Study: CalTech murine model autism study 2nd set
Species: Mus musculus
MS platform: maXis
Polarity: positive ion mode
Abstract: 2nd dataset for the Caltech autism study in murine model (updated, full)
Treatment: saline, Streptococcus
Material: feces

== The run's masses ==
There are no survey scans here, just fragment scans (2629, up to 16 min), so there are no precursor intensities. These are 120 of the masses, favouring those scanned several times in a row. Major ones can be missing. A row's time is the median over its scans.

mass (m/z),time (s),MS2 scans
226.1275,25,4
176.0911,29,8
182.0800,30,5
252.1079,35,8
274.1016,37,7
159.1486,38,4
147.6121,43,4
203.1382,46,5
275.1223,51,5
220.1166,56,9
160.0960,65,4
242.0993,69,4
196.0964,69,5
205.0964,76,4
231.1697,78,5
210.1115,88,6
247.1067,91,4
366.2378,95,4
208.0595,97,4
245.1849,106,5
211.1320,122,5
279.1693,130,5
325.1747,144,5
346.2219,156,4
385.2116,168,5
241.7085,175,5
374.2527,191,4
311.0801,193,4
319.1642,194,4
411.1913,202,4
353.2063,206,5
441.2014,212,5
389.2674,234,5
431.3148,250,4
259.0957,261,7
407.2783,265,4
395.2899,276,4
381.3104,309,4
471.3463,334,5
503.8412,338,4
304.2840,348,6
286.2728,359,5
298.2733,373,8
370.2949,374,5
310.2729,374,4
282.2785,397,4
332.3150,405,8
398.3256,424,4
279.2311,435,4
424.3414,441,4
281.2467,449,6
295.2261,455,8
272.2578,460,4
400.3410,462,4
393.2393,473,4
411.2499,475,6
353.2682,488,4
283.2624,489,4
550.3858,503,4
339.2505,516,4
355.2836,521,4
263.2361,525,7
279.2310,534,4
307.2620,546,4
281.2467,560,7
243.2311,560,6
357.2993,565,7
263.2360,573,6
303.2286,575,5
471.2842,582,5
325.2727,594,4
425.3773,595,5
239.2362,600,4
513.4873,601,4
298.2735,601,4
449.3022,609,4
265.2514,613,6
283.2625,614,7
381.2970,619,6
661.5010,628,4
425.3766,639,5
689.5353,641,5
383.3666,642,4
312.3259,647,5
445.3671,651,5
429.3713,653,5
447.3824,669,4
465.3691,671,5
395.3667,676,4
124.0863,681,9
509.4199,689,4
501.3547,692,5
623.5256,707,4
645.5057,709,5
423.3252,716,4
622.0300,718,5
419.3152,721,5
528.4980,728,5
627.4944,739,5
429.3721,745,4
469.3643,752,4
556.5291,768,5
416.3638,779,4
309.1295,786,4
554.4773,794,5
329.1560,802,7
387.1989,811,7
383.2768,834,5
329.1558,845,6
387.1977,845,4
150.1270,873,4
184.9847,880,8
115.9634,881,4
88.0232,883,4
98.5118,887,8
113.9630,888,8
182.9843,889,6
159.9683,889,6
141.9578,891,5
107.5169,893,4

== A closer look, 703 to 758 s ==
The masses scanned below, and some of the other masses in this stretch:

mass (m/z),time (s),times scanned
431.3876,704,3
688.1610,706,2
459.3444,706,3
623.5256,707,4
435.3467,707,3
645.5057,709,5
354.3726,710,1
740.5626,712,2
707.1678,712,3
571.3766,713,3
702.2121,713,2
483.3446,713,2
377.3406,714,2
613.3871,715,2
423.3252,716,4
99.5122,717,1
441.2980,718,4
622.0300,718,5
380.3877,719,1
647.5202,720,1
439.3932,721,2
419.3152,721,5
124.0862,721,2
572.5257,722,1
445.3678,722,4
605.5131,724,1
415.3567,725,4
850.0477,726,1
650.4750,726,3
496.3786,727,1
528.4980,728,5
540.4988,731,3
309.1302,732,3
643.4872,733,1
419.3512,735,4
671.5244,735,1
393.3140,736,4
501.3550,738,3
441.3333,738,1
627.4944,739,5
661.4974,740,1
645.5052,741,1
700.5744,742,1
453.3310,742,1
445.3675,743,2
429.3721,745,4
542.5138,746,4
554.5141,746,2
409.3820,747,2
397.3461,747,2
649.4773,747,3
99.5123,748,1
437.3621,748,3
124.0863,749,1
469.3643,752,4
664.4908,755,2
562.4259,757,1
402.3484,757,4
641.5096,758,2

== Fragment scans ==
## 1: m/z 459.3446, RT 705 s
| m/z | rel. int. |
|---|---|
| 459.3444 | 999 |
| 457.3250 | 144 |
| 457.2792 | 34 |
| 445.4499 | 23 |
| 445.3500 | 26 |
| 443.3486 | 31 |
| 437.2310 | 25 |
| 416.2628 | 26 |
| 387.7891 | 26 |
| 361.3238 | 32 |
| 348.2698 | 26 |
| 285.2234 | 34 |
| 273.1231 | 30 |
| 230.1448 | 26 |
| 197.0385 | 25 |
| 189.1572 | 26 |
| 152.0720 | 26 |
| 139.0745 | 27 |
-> Ion formula probably C29H47O4+. May be an in-source fragment.

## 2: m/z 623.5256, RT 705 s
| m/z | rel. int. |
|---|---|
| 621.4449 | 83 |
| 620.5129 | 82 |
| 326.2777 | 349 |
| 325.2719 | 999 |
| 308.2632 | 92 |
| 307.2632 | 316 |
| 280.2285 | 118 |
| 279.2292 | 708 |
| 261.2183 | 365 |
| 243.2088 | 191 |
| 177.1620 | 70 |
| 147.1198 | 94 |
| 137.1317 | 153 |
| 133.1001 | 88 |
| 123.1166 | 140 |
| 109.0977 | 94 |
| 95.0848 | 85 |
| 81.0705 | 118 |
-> Ion formula probably C38H71O6+. This scan alone may not settle the call.
Assigned peaks: 325.2719 C20H37O3+ | 307.2632 C20H35O2+ | 243.2088 C18H27+ | 137.1317 C10H17+ | 133.1001 C10H13+ | 123.1166 C9H15+ | 95.0848 C7H11+ | 81.0705 C6H9+
Ranked candidates for C38H70O6 [M+H]+: CCCCCCC(O)CC=CCCCCCCCC(=O)OCCOC(=O)CCCCCCCC=CCC(O)CCCCCC: 20% | not listed: 80%

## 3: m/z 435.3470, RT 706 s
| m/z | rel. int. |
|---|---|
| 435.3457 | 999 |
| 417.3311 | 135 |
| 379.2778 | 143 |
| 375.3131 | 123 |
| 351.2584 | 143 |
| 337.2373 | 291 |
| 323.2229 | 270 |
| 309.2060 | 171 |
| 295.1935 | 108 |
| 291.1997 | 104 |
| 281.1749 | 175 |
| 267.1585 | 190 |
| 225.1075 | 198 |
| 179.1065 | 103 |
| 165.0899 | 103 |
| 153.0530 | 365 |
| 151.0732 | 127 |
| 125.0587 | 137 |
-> Ion formula probably C27H47O4+. This scan alone may not settle the call.

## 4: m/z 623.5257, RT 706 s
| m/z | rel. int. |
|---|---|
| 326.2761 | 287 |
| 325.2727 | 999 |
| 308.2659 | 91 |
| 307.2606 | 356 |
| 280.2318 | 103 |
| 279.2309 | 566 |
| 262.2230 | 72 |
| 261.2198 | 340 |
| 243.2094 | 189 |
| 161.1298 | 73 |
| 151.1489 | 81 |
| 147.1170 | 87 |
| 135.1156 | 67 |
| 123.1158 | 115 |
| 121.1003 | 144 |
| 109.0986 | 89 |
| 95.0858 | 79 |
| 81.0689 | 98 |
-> Ion formula probably C38H71O6+. This scan alone may not settle the call.
Assigned peaks: 325.2727 C20H37O3+ | 307.2606 C20H35O2+ | 279.2309 C18H31O2+ | 261.2198 C18H29O+ | 243.2094 C18H27+ | 147.1170 C11H15+ | 135.1156 C10H15+ | 123.1158 C9H15+ | 121.1003 C9H13+ | 95.0858 C7H11+ | 81.0689 C6H9+
Ranked candidates for C38H70O6 [M+H]+: CCCCCCC(O)CC=CCCCCCCCC(=O)OCCOC(=O)CCCCCCCC=CCC(O)CCCCCC: 20% | not listed: 80%

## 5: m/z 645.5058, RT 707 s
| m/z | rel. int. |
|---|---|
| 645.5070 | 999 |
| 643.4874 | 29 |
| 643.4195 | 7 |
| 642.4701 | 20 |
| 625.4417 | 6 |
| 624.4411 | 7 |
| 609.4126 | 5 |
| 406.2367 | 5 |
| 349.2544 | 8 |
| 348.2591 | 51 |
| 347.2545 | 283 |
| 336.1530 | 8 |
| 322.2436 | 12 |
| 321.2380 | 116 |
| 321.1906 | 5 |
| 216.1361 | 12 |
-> Ion formula probably C38H70NaO6+.
Assigned peaks: 645.5070 precursor | 347.2545 C20H36NaO3+ | 321.2380 C18H34NaO3+
Ranked candidates for C38H70O6 [M+Na]+: CCCCCCCCC1OC1CCCCCCCC(=O)OCCOC(=O)CCCCCCCC1OC1CCCCCCCC: 16% | CCCCCCC(O)CC=CCCCCCCCC(=O)OCCOC(=O)CCCCCCCC=CCC(O)CCCCCC: 14% | not listed: 70%

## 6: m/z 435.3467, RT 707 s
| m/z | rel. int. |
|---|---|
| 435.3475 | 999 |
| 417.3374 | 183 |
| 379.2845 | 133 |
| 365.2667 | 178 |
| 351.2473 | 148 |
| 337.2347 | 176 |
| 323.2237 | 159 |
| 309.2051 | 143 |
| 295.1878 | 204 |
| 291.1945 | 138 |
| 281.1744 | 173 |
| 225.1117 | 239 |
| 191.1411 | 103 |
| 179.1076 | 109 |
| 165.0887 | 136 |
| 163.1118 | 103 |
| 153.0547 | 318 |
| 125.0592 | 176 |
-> Ion formula probably C27H47O4+.
Assigned peaks: 435.3475 precursor | 379.2845 C23H39O4+ (C4H8 lost) | 365.2667 C22H37O4+ (C5H10 lost) | 337.2347 C20H33O4+ (C7H14 lost) | 309.2051 C18H29O4+ | 295.1878 C17H27O4+ | 291.1945 C18H27O3+ | 281.1744 C16H25O4+ | 225.1117 C12H17O4+ | 163.1118 C11H15O+ | 153.0547 C8H9O3+ | 125.0592 C7H9O2+

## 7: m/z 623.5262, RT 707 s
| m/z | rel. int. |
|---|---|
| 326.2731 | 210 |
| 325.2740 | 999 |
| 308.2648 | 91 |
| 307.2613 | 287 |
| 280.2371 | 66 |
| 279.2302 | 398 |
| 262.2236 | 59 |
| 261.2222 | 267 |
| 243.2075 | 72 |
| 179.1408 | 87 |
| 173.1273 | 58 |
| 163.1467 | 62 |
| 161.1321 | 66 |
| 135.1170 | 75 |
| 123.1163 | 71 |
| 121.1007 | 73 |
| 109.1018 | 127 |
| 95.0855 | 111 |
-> Ion formula probably C38H71O6+. This scan alone may not settle the call.
Assigned peaks: 325.2740 C20H37O3+ | 307.2613 C20H35O2+ | 279.2302 C18H31O2+ | 163.1467 C12H19+ | 161.1321 C12H17+ | 135.1170 C10H15+ | 123.1163 C9H15+ | 121.1007 C9H13+ | 95.0855 C7H11+
Ranked candidates for C38H70O6 [M+H]+: CCCCCCC(O)CC=CCCCCCCCC(=O)OCCOC(=O)CCCCCCCC=CCC(O)CCCCCC: 20% | not listed: 80%

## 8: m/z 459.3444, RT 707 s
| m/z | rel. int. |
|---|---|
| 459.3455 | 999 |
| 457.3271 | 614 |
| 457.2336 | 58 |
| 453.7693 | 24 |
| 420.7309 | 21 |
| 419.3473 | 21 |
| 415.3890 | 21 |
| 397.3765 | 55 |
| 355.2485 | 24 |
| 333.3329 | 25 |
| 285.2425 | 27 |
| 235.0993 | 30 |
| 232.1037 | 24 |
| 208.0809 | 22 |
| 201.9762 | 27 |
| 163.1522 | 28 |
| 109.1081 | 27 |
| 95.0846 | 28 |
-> Ion formula probably C29H47O4+. May be an in-source fragment.

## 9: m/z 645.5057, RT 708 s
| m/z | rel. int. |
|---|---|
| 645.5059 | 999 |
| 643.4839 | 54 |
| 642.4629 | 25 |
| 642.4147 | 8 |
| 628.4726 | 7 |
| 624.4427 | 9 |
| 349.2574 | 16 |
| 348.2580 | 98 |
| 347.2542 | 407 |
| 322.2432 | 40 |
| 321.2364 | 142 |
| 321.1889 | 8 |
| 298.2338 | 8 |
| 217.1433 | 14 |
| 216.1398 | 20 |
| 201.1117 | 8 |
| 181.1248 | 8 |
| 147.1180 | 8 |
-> Ion formula probably C38H70NaO6+.
Assigned peaks: 645.5059 precursor | 347.2542 C20H36NaO3+
Ranked candidates for C38H70O6 [M+Na]+: CCCCCCCCC1OC1CCCCCCCC(=O)OCCOC(=O)CCCCCCCC1OC1CCCCCCCC: 16% | CCCCCCC(O)CC=CCCCCCCCC(=O)OCCOC(=O)CCCCCCCC=CCC(O)CCCCCC: 14% | not listed: 70%

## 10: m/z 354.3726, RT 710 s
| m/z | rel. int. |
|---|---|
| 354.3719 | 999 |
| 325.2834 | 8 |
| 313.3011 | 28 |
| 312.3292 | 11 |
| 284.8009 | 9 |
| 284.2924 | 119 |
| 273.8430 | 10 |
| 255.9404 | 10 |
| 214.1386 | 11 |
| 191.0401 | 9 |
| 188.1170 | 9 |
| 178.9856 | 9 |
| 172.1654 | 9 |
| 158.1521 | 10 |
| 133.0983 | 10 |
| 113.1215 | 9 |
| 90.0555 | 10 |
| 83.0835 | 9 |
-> [M+H]+ of C23H47NO; probably amylamine-C18:0, CCCCCCCCCCCCCCCCCC(=O)NCCCCC or a near isomer.
Assigned peaks: 354.3719 precursor | 284.2924 C18H38NO+ (C5H10 lost)

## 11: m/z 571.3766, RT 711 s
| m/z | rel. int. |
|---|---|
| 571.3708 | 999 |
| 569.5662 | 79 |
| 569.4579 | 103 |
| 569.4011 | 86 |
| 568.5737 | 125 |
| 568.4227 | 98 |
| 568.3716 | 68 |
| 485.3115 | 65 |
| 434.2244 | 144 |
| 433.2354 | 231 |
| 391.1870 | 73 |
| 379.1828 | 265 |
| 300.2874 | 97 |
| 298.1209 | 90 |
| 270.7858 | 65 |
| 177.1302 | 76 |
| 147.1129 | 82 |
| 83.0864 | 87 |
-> Formula: undetermined. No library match.

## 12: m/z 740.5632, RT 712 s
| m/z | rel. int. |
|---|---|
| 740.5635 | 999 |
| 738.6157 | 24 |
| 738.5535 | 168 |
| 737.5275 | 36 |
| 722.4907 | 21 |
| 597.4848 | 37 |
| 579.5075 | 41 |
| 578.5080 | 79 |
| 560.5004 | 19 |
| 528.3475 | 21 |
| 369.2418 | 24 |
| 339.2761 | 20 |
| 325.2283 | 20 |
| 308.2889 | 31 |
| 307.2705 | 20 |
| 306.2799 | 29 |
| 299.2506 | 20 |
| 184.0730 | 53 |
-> Losses from the precursor: C6H10O5 to 578.5080, C6H12O6 to 560.5004. Formula: undetermined. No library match.

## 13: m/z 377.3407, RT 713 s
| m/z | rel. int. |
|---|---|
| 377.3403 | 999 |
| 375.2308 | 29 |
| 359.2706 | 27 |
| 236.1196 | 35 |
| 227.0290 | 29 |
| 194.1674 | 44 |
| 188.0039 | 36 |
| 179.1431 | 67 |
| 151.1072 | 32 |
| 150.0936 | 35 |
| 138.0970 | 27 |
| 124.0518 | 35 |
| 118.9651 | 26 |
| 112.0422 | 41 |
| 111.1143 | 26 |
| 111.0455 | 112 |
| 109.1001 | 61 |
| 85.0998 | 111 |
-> By mass alone: 151.1072 C5H15N2O3+, 109.1001 C8H13+. Formula: undetermined. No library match.

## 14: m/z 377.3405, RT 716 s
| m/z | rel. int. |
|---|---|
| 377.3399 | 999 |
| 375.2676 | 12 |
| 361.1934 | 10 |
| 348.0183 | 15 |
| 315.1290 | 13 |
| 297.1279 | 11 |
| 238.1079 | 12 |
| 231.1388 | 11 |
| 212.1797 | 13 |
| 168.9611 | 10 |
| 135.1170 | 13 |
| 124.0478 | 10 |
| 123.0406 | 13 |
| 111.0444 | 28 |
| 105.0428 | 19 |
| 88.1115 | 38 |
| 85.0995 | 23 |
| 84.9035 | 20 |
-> By mass alone: 135.1170 C10H15+, 111.0444 C6H7O2+, 88.1115 C5H14N+. Formula: undetermined. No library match.

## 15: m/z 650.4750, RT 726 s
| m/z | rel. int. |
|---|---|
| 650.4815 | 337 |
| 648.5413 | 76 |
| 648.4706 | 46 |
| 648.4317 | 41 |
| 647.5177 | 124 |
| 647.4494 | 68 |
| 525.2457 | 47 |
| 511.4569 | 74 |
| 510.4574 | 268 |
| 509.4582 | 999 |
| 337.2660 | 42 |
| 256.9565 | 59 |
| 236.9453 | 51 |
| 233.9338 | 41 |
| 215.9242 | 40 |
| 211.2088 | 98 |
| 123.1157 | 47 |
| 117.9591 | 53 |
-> phosphatidylethanolamine; PE 29:0; C34H68NO8P; [M+H]+.
Assigned peaks: 123.1157 C9H15+

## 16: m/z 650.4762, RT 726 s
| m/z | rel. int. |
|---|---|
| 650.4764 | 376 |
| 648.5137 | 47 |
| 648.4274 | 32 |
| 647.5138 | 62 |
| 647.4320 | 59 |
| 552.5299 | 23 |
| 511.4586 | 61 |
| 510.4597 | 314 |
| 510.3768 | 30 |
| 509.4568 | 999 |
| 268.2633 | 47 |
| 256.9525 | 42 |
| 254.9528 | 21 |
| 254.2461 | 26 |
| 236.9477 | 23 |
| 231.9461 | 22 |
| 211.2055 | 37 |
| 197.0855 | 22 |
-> Fragments are those of a phosphatidylethanolamine. Mass fits PE 29:0, C34H68NO8P, as [M+H]+.
Assigned peaks: 650.4764 precursor | 509.4568 C32H61O4+ | 268.2633 C17H34NO+

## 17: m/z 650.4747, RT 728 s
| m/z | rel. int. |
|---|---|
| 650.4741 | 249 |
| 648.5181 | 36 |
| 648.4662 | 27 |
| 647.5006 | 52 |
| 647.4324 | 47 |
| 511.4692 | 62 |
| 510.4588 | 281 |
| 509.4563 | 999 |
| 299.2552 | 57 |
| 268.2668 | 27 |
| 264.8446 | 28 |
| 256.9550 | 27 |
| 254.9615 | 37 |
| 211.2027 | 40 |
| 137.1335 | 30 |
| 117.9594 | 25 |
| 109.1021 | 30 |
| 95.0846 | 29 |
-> [M+H]+ of PE 29:0, C34H68NO8P (rule-based lipid annotation).
Assigned peaks: 650.4741 precursor | 511.4692 C32H63O4+ | 509.4563 C32H61O4+

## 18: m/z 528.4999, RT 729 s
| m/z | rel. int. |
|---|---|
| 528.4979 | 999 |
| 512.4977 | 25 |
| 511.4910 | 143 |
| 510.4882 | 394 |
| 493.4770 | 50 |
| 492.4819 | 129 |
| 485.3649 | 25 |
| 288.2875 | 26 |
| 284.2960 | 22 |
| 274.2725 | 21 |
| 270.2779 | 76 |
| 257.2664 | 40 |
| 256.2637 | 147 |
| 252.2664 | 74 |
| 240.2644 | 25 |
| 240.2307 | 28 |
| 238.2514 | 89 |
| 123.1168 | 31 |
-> Ion C32H66NO4+, likely [M+H]+ of C32H65NO4; structure open.
Assigned peaks: 528.4979 precursor | 510.4882 C32H64NO3+ (H2O lost) | 288.2875 C17H38NO2+ | 274.2725 C16H36NO2+ | 270.2779 C17H36NO+ | 256.2637 C16H34NO+ | 252.2664 C17H34N+ | 240.2307 C15H30NO+ | 238.2514 C16H32N+ | 123.1168 C9H15+

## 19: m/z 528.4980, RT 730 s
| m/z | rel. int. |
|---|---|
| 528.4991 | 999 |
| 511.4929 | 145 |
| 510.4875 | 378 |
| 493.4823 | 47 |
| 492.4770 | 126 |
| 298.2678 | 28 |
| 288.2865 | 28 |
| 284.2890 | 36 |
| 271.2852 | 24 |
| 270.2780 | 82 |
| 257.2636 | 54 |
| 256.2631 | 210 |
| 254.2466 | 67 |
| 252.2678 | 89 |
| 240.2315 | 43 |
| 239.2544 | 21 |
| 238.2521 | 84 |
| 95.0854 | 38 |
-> Ion C32H66NO4+, likely [M+H]+ of C32H65NO4; structure open. Likely class: Sphingolipids.
Assigned peaks: 528.4991 precursor | 510.4875 C32H64NO3+ (H2O lost) | 492.4770 C32H62NO2+ (2 H2O lost) | 270.2780 C17H36NO+ | 256.2631 C16H34NO+ | 254.2466 C16H32NO+ | 252.2678 C17H34N+ | 240.2315 C15H30NO+ | 238.2521 C16H32N+ | 95.0854 C7H11+

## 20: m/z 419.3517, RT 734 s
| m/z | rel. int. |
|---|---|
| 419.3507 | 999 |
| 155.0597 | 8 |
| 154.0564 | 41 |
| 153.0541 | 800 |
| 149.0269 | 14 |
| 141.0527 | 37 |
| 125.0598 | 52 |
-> Ion C27H47O3+, likely [M+H]+ of C27H46O3; structure open.
Assigned peaks: 419.3507 precursor | 153.0541 C8H9O3+ | 125.0598 C7H9O2+
Ranked candidates for C27H46O3 [M+H]+: CCCCCCCCCCCCCCCCCCCCC1=CC(=O)C=C(OC)C1=O (in silico): 8% | COc1c(O)cc(O)cc1CCC(C)CCCC(C)CCCC(C)CCC=C(C)C: 4% | not listed: 88%

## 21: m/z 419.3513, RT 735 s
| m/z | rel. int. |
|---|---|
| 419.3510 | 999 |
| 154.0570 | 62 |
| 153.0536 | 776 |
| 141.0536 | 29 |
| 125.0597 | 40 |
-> Ion C27H47O3+, likely [M+H]+ of C27H46O3; structure open.
Assigned peaks: 419.3510 precursor | 153.0536 C8H9O3+ | 125.0597 C7H9O2+
Ranked candidates for C27H46O3 [M+H]+: CCCCCCCCCCCCCCCCCCCCC1=CC(=O)C=C(OC)C1=O (in silico): 8% | COc1c(O)cc(O)cc1CCC(C)CCCC(C)CCCC(C)CCC=C(C)C: 4% | not listed: 88%

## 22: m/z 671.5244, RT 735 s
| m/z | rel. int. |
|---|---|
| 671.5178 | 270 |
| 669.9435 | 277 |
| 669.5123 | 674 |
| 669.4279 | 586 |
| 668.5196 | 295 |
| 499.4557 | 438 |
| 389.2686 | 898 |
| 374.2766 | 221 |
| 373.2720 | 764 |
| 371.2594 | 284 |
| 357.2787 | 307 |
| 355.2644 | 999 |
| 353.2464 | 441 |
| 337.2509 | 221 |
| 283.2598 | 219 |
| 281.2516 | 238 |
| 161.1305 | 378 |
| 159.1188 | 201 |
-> Ion formula probably C42H71O6+.

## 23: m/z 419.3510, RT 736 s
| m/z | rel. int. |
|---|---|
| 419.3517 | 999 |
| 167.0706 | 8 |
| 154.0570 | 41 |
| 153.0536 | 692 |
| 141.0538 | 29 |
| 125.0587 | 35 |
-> Ion C27H47O3+, likely [M+H]+ of C27H46O3; structure open.
Assigned peaks: 419.3517 precursor | 153.0536 C8H9O3+ | 141.0538 C7H9O3+ | 125.0587 C7H9O2+
Ranked candidates for C27H46O3 [M+H]+: CCCCCCCCCCCCCCCCCCCCC1=CC(=O)C=C(OC)C1=O (in silico): 8% | COc1c(O)cc(O)cc1CCC(C)CCCC(C)CCCC(C)CCC=C(C)C: 4% | not listed: 88%

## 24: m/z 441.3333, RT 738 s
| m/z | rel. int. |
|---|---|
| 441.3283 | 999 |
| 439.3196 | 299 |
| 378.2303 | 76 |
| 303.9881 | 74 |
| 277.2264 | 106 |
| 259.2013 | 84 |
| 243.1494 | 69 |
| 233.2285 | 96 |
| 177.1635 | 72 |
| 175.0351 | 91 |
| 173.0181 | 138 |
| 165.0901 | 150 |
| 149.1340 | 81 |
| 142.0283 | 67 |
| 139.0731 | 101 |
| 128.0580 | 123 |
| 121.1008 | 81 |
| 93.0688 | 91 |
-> Appears at about the same time as scan 20, and the two masses fit one molecule, C27H46O3, as [M+H]+ there and [M+Na]+ here. Going by this scan only: By mass alone: 121.1008 C9H13+, 93.0688 C7H9+. Formula: undetermined. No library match.

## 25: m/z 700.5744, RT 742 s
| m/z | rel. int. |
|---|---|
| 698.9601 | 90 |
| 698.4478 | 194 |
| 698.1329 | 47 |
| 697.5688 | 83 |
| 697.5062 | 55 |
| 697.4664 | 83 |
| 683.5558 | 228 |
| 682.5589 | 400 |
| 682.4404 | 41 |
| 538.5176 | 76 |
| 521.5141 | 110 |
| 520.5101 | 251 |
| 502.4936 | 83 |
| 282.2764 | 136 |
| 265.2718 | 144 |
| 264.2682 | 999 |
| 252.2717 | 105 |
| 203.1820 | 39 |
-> Fragments are those of a hexosylceramide. Mass fits HexCer 18:1;O2/16:0, C40H77NO8, as [M+H]+. Double-bond positions are not determined.
Assigned peaks: 682.5589 C40H76NO7+ (H2O lost) | 538.5176 C34H68NO3+ | 264.2682 C18H34N+

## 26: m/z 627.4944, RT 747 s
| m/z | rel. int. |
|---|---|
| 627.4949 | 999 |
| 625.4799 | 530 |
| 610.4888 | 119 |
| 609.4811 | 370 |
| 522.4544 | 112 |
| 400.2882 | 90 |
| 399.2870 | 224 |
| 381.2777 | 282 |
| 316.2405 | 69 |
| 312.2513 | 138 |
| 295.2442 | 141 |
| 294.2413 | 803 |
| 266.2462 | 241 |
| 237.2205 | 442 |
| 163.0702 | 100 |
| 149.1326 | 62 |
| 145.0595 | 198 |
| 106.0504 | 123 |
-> Ion C35H67N2O7+, likely [M+H]+ of C35H66N2O7; structure open.
Assigned peaks: 627.4949 precursor | 610.4888 C35H66N2O6+• | 609.4811 C35H65N2O6+ (H2O lost) | 312.2513 C18H34NO3+ | 294.2413 C18H32NO2+ | 266.2462 C17H32NO+ | 237.2205 C16H29O+ | 163.0702 C5H11N2O4+ | 149.1326 C11H17+ | 145.0595 C5H9N2O3+ | 106.0504 C3H8NO3+
Ranked candidates for C35H66N2O7 [M+H]+: NAGlySer 14:0/16:0, CCCCCCCCCCCCCC(=O)OC(CCCCCCCC)CCCCCCC(=O)NCC(=O)NC(CO)C(=O)O: 8% | CCCCCCCCCCCCCC(=O)OC(CCCCCCCCCCCCC)CC(=O)NCC(=O)NC(CO)C(=O)O (in silico): 4% | CC(C)CCCCCCCCCCC(=O)OC(CCCCCCCCCCC(C)C)CC(=O)NCC(=O)NC(CO)C(=O)O (in silico): 4% | not listed: 84%

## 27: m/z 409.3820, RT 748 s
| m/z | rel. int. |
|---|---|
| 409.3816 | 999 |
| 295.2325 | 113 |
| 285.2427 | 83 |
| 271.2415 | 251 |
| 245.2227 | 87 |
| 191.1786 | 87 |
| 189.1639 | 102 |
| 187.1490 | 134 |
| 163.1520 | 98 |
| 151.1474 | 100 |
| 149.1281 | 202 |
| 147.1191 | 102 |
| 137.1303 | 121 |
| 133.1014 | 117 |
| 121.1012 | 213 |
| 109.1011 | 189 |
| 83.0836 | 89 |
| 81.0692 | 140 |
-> Ion formula C30H49+; adduct and structure open.

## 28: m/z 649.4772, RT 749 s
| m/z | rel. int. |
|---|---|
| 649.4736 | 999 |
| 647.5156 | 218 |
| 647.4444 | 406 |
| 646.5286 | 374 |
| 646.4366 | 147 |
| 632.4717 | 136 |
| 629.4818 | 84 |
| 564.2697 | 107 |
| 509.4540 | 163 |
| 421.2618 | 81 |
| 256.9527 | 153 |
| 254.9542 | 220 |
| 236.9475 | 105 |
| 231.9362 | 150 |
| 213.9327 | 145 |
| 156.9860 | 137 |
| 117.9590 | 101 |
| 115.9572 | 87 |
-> Ion formula probably C35H66N2NaO7+. Another ion of the same compound would help confirm this. Much of the strong signal is not assigned to this ion.

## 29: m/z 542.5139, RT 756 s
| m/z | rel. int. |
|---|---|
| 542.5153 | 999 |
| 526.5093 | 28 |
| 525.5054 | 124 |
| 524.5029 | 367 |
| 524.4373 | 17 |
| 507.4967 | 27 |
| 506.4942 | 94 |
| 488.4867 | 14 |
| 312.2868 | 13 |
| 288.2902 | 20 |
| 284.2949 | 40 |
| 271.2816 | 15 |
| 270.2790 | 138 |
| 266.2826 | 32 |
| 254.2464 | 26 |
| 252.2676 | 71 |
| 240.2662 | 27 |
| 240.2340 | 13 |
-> Ion C33H68NO4+, likely [M+H]+ of C33H67NO4; structure open.
Assigned peaks: 542.5153 precursor | 524.5029 C33H66NO3+ (H2O lost) | 284.2949 C18H38NO+ | 270.2790 C17H36NO+ | 266.2826 C18H36N+ | 254.2464 C16H32NO+ | 252.2676 C17H34N+

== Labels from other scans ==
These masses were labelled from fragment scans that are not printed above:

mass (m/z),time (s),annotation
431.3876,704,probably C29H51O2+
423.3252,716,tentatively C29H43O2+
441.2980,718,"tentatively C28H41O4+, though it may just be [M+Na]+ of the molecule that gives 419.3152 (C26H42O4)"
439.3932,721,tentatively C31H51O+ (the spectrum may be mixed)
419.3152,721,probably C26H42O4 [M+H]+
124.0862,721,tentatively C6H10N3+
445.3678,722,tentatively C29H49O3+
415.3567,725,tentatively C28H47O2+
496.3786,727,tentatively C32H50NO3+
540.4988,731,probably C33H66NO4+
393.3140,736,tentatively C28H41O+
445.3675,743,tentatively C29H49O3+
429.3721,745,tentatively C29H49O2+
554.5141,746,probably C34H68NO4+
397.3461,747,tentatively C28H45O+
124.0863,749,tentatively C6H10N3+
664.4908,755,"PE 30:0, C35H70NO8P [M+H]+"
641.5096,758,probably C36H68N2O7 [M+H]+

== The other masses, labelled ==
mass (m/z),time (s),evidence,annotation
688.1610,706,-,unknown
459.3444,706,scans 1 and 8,tentatively C29H47O4+
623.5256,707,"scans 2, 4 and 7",tentatively C38H71O6+
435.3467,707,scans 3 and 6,tentatively C27H47O4+
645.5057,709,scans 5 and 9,tentatively C38H70NaO6+
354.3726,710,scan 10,"likely amylamine-C18:0 or an isomer, C23H47NO [M+H]+"
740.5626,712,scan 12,unknown
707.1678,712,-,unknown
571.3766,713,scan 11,unknown
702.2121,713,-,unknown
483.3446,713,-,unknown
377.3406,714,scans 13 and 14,unknown
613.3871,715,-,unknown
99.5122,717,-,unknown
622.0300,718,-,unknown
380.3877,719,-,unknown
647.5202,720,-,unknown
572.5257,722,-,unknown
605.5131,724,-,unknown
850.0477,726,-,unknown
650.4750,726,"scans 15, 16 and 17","PE 29:0, C34H68NO8P [M+H]+"
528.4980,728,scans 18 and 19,probably C32H65NO4 [M+H]+
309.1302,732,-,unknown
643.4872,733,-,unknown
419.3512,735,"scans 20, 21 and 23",probably C27H46O3 [M+H]+
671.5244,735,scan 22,tentatively C42H71O6+
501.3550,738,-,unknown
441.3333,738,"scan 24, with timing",probably [M+Na]+ of the molecule that gives 419.3512 (C27H46O3)
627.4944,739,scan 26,probably C35H66N2O7 [M+H]+
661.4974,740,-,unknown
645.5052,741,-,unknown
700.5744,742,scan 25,"HexCer 18:1;O2/16:0, C40H77NO8 [M+H]+"
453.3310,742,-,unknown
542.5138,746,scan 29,probably C33H67NO4 [M+H]+
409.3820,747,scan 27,probably C30H49+
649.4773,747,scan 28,tentatively C35H66N2NaO7+ (the spectrum may be mixed)
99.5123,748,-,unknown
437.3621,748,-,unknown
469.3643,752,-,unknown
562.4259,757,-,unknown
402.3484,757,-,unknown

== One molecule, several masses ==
- At 735 s, 2 masses probably come from one molecule, C27H46O3: 419.3512 [M+H]+ and 441.3333 [M+Na]+.